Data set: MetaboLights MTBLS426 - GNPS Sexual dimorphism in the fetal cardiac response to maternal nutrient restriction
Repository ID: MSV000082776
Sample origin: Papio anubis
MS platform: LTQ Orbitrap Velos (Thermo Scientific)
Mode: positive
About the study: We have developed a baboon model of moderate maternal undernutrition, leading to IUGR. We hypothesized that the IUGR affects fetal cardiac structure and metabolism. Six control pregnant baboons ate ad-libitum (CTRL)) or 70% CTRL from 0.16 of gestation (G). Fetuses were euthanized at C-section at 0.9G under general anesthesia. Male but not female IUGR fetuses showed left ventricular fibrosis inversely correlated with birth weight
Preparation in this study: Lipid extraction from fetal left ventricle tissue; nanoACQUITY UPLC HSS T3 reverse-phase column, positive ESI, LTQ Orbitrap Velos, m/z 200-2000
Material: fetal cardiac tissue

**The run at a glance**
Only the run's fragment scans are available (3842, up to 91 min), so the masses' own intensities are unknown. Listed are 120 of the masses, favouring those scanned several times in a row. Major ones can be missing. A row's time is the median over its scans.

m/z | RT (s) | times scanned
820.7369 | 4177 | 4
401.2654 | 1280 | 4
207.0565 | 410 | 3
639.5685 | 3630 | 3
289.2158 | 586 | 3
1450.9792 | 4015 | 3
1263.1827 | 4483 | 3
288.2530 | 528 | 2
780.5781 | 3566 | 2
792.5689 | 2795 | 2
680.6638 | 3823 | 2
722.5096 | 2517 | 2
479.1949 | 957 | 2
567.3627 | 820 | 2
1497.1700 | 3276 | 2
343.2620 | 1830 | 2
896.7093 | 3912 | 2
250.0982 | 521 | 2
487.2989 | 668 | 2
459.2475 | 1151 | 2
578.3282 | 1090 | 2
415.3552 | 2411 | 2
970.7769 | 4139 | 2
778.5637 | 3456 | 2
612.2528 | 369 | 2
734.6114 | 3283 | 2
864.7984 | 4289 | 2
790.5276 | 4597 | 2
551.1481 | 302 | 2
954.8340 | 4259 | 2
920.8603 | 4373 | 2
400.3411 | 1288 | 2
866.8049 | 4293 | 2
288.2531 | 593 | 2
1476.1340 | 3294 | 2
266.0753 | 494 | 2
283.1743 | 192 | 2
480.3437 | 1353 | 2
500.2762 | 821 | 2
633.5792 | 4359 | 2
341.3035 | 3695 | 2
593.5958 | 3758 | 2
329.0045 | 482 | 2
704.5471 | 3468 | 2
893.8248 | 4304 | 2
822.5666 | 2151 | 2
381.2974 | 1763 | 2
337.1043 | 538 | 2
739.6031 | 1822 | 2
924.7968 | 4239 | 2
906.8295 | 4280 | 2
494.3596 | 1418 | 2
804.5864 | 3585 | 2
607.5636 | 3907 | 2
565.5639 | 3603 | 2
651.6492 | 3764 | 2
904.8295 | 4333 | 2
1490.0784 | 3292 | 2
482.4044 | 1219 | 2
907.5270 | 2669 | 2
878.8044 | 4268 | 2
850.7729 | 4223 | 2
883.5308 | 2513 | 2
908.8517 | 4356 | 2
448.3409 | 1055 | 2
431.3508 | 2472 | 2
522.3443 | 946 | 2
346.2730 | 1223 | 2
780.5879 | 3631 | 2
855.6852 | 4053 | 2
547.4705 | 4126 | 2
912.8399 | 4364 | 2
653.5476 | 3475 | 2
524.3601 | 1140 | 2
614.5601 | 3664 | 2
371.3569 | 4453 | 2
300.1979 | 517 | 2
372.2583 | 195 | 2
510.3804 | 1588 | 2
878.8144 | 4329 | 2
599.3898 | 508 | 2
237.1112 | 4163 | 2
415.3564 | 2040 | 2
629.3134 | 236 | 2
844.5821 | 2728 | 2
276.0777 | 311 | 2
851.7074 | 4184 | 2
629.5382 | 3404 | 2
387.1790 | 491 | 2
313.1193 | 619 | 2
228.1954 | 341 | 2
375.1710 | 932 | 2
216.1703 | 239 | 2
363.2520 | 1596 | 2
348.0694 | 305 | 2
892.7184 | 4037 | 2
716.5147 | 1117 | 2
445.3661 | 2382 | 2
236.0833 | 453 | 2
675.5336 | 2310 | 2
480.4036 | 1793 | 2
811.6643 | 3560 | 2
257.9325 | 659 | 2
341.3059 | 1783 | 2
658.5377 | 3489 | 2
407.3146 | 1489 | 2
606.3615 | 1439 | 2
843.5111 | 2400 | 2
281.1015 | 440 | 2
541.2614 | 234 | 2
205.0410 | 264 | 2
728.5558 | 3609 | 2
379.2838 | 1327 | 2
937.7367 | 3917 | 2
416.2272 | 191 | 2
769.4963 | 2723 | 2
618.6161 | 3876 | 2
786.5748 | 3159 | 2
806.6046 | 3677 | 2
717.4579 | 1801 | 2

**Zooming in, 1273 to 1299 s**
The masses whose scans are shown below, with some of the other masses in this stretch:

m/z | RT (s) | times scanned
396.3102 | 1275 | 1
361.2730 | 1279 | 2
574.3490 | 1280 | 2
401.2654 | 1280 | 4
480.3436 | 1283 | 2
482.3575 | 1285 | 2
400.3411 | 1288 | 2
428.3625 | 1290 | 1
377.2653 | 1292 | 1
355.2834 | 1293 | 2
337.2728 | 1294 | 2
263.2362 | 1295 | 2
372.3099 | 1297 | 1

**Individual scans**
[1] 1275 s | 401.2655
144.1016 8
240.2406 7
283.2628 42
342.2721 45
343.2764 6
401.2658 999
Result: The ion is C23H38NaO4+. This ion alone may not settle the call.

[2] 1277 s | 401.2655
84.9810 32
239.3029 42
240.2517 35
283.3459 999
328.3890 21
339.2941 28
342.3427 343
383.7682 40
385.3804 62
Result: Tentative composition C23H38NaO4+. This ion alone may not settle the call. Some main peaks are unassigned, so the spectrum may be mixed.

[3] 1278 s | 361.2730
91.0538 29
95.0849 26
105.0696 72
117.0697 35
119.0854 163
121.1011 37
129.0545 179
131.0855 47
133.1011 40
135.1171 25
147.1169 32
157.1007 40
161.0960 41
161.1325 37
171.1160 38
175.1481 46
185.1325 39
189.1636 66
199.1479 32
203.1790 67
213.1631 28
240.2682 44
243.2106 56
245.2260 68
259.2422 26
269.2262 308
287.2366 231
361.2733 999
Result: Tentatively the lipid MG 20:4 (C23H38O4, [M+H-H2O]+). Estimated probability 0.67.
Annotated peaks: 361.2733: C23H37O3+ precursor | 287.2366: C20H31O+ | 269.2262: C20H29+ | 259.2422: C19H31+ | 245.2260: C18H29+ | 243.2106: C18H27+ | 213.1631: C16H21+ | 203.1790: C15H23+ | 199.1479: C15H19+ | 189.1636: C14H21+ | 185.1325: C14H17+ | 175.1481: C13H19+ | 171.1160: C13H15+ | 161.1325: C12H17+ | 161.0960: C11H13O+ | 157.1007: C12H13+ | 147.1169: C11H15+ | 135.1171: C10H15+ | 133.1011: C10H13+ | 131.0855: C10H11+ | 129.0545: C6H9O3+ | 121.1011: C9H13+ | 119.0854: C9H11+ | 117.0697: C9H9+ | 105.0696: C8H9+ | 95.0849: C7H11+ | 91.0538: C7H7+

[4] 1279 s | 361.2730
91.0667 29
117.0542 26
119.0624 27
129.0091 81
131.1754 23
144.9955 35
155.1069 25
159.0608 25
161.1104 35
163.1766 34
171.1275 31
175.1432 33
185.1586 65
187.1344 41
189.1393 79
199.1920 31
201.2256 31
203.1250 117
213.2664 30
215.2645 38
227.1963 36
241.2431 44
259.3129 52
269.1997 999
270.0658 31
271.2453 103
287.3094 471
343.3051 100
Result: The ion is C23H37O3+. A better scan would help confirm this. Some main peaks are unassigned, so the spectrum may be mixed.

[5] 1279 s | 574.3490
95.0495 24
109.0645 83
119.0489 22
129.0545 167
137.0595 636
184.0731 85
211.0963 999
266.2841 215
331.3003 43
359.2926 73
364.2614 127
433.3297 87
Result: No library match. Tentative formulas, best first: C29H53NO8P+, score 0.46; C36H48NO5+, score 0.14. Low-mass fragments fit 129.0545 C6H9O3+.

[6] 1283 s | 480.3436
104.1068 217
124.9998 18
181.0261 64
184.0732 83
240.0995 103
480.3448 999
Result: Lipid LPC O-16:1 (C24H50NO6P, [M+H]+), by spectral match. Class: ether lysophosphatidylcholine.
Annotated peaks: 480.3448: C24H51NO6P+ precursor | 240.0995: C8H19NO5P+ | 184.0732: C5H15NO4P+ | 181.0261: C5H10O5P+ | 124.9998: C2H6O4P+ | 104.1068: C5H14NO+

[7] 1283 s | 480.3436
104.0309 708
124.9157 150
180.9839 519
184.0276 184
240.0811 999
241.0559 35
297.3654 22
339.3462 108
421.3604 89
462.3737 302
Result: The ion is C24H51NO6P+. A better scan would help confirm this.

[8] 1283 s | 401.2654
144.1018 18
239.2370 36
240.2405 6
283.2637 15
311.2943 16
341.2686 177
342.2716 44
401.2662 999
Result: Tentatively the lipid MG 20:4 (C23H38O4, [M+Na]+). This ion alone may not settle the call. Estimated probability 0.56.
Annotated peaks: 401.2662: C23H38NaO4+ precursor | 341.2686: C20H37O4+ | 283.2637: C18H35O2+ | 239.2370: C16H31O+

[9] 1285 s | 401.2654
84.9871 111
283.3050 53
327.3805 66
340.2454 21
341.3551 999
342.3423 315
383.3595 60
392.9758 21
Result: Tentative composition C23H38NaO4+. This ion alone may not settle the call. Some main peaks are unassigned, so the spectrum may be mixed.

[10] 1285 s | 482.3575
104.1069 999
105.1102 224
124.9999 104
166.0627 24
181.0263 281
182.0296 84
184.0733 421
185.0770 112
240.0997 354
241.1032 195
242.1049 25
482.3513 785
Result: LPC O-16:0, C24H52NO6P, [M+H]+ (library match). Belongs to ether lysophosphatidylcholine.
Annotated peaks: 240.0997: C8H19NO5P+ | 184.0733: C5H15NO4P+ | 181.0263: C5H10O5P+ | 124.9999: C2H6O4P+ | 104.1069: C5H14NO+

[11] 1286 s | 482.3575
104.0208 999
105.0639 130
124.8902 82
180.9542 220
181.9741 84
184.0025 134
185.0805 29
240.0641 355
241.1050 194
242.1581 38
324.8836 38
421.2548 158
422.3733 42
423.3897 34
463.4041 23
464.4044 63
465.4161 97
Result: The ion is C24H53NO6P+. A better scan would help confirm this.

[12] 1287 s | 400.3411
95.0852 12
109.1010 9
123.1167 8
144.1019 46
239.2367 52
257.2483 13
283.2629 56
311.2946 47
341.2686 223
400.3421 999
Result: The ion is C23H46NO4+. Estimated probability 1.00.
Annotated peaks: 400.3421: C23H46NO4+ precursor | 341.2686: C20H37O4+ | 311.2946: C20H39O2+ | 283.2629: C18H35O2+ | 257.2483: C16H33O2+ | 239.2367: C16H31O+ | 144.1019: C7H14NO2+ | 109.1010: C8H13+ | 95.0852: C7H11+

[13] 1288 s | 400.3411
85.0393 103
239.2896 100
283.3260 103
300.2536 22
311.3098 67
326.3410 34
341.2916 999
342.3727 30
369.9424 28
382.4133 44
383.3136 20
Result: The ion is C23H46NO4+. Estimated probability 0.92.

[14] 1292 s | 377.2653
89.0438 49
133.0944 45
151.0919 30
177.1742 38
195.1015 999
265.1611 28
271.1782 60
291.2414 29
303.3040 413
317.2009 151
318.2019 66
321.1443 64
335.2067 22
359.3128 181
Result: [M+Na]+ of MG 18:2, C21H38O4. This ion alone may not settle the call. Estimated probability 0.91.
Annotated peaks: 195.1015: C11H15O3+

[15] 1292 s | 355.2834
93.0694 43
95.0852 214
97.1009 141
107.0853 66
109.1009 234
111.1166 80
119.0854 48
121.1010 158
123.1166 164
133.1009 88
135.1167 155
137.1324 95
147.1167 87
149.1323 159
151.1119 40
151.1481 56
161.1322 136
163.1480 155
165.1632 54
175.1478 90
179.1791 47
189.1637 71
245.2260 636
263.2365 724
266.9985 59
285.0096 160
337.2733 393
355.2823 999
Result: Elutes with scan 14, and together they fit one molecule, C21H38O4, as [M+Na]+ there and [M+H]+ here. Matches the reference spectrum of MG 18:2: C21H38O4, ion [M+H]+. Double-bond position and branching are not determined.
Annotated peaks: 355.2823: C21H39O4+ precursor | 337.2733: C21H37O3+ | 263.2365: C18H31O+ | 245.2260: C18H29+ | 189.1637: C14H21+ | 179.1791: C13H23+ | 175.1478: C13H19+ | 165.1632: C12H21+ | 163.1480: C12H19+ | 161.1322: C12H17+ | 151.1481: C11H19+ | 151.1119: C10H15O+ | 149.1323: C11H17+ | 147.1167: C11H15+ | 137.1324: C10H17+ | 135.1167: C10H15+ | 133.1009: C10H13+ | 123.1166: C9H15+ | 121.1010: C9H13+ | 119.0854: C9H11+ | 111.1166: C8H15+ | 109.1009: C8H13+ | 107.0853: C8H11+ | 97.1009: C7H13+ | 95.0852: C7H11+ | 93.0694: C7H9+

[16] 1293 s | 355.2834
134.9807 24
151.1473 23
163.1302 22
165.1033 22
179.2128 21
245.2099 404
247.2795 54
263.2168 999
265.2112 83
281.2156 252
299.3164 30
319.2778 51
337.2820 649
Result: Comes out with scan 14, and the two masses fit one molecule, C21H38O4, as [M+Na]+ there and [M+H]+ here. So this ion is probably C21H39O4+.

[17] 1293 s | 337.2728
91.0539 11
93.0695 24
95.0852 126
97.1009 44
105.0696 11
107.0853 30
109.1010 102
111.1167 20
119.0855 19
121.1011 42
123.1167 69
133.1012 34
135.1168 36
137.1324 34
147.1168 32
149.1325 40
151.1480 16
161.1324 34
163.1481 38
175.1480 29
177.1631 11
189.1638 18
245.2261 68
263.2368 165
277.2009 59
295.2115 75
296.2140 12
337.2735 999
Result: Probably MG 18:2, C21H38O4, as [M+H-H2O]+. Estimated probability 0.71.
Annotated peaks: 337.2735: C21H37O3+ precursor | 263.2368: C18H31O+ | 245.2261: C18H29+ | 189.1638: C14H21+ | 177.1631: C13H21+ | 175.1480: C13H19+ | 163.1481: C12H19+ | 161.1324: C12H17+ | 151.1480: C11H19+ | 149.1325: C11H17+ | 147.1168: C11H15+ | 137.1324: C10H17+ | 135.1168: C10H15+ | 133.1012: C10H13+ | 123.1167: C9H15+ | 121.1011: C9H13+ | 119.0855: C9H11+ | 111.1167: C8H15+ | 109.1010: C8H13+ | 107.0853: C8H11+ | 105.0696: C8H9+ | 97.1009: C7H13+ | 95.0852: C7H11+ | 93.0695: C7H9+ | 91.0539: C7H7+

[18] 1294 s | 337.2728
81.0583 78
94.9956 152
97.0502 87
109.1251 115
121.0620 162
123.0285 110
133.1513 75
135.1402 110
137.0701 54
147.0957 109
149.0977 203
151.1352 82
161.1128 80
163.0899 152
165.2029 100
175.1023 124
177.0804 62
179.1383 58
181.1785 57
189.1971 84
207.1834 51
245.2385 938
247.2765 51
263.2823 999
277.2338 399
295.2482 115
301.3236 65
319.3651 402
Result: The ion is C21H37O3+. A better scan would help confirm this. Some main peaks are unassigned, so the spectrum may be mixed.

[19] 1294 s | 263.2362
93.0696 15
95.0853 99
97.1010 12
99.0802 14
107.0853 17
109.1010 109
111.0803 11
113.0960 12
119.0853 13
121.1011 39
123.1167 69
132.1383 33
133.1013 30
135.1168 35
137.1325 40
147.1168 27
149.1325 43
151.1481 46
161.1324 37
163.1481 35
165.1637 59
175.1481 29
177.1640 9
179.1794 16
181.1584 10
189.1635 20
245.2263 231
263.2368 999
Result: The ion is C18H31O+. Estimated probability 1.00. Likely class: Fatty Acyls. May be an in-source fragment.
Annotated peaks: 263.2368: C18H31O+ precursor | 245.2263: C18H29+ | 189.1635: C14H21+ | 181.1584: C12H21O+ | 179.1794: C13H23+ | 177.1640: C13H21+ | 175.1481: C13H19+ | 165.1637: C12H21+ | 163.1481: C12H19+ | 161.1324: C12H17+ | 151.1481: C11H19+ | 149.1325: C11H17+ | 147.1168: C11H15+ | 137.1325: C10H17+ | 135.1168: C10H15+ | 133.1013: C10H13+ | 123.1167: C9H15+ | 121.1011: C9H13+ | 119.0853: C9H11+ | 113.0960: C7H13O+ | 111.0803: C7H11O+ | 109.1010: C8H13+ | 107.0853: C8H11+ | 99.0802: C6H11O+ | 97.1010: C7H13+ | 95.0853: C7H11+ | 93.0696: C7H9+

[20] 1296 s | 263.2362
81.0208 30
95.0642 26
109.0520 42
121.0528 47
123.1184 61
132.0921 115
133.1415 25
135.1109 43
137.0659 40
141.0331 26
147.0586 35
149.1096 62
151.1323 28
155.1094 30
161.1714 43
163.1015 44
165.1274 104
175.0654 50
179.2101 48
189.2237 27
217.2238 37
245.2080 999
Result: The ion is C18H31O+. A better scan would help confirm this. Some main peaks are unassigned, so the spectrum may be mixed.

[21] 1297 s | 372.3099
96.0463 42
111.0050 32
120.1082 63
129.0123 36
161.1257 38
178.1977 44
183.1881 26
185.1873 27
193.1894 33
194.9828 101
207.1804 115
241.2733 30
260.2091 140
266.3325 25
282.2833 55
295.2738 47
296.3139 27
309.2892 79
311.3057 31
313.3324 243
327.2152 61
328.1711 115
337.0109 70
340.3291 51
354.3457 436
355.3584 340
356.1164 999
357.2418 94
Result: Tentative composition C21H42NO4+. Some main peaks are unassigned, so the spectrum may be mixed.

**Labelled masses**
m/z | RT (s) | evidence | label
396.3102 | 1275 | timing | probably [M+NH4]+ of the molecule that gives 401.2654 (tentatively MG 20:4)
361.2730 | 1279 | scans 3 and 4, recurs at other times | tentatively MG 20:4, C23H38O4 [M+H-H2O]+ (perhaps background, or a peak's tail)
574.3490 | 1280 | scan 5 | unknown
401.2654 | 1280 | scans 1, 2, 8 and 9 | tentatively MG 20:4, C23H38O4 [M+Na]+
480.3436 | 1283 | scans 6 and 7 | putatively LPC O-16:1, C24H50NO6P [M+H]+
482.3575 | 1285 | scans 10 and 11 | putatively LPC O-16:0, C24H52NO6P [M+H]+
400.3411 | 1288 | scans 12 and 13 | C23H46NO4+
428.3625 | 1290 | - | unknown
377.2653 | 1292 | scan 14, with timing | probably [M+Na]+ of the molecule that gives 355.2834 (putatively MG 18:2)
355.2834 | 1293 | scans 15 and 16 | putatively MG 18:2, C21H38O4 [M+H]+
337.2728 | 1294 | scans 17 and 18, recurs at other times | likely MG 18:2, C21H38O4 [M+H-H2O]+ (perhaps background, or a peak's tail)
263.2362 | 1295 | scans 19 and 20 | C18H31O+
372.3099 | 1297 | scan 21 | tentatively C21H42NO4+ (the spectrum may be mixed)

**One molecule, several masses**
- At 1280 s, 2 masses probably come from one molecule, tentatively MG 20:4 (C23H38O4): 401.2654 [M+Na]+ and 396.3102 [M+NH4]+.
- At 1293 s, 2 masses probably come from one molecule, putatively MG 18:2 (C21H38O4): 355.2834 [M+H]+ and 377.2653 [M+Na]+.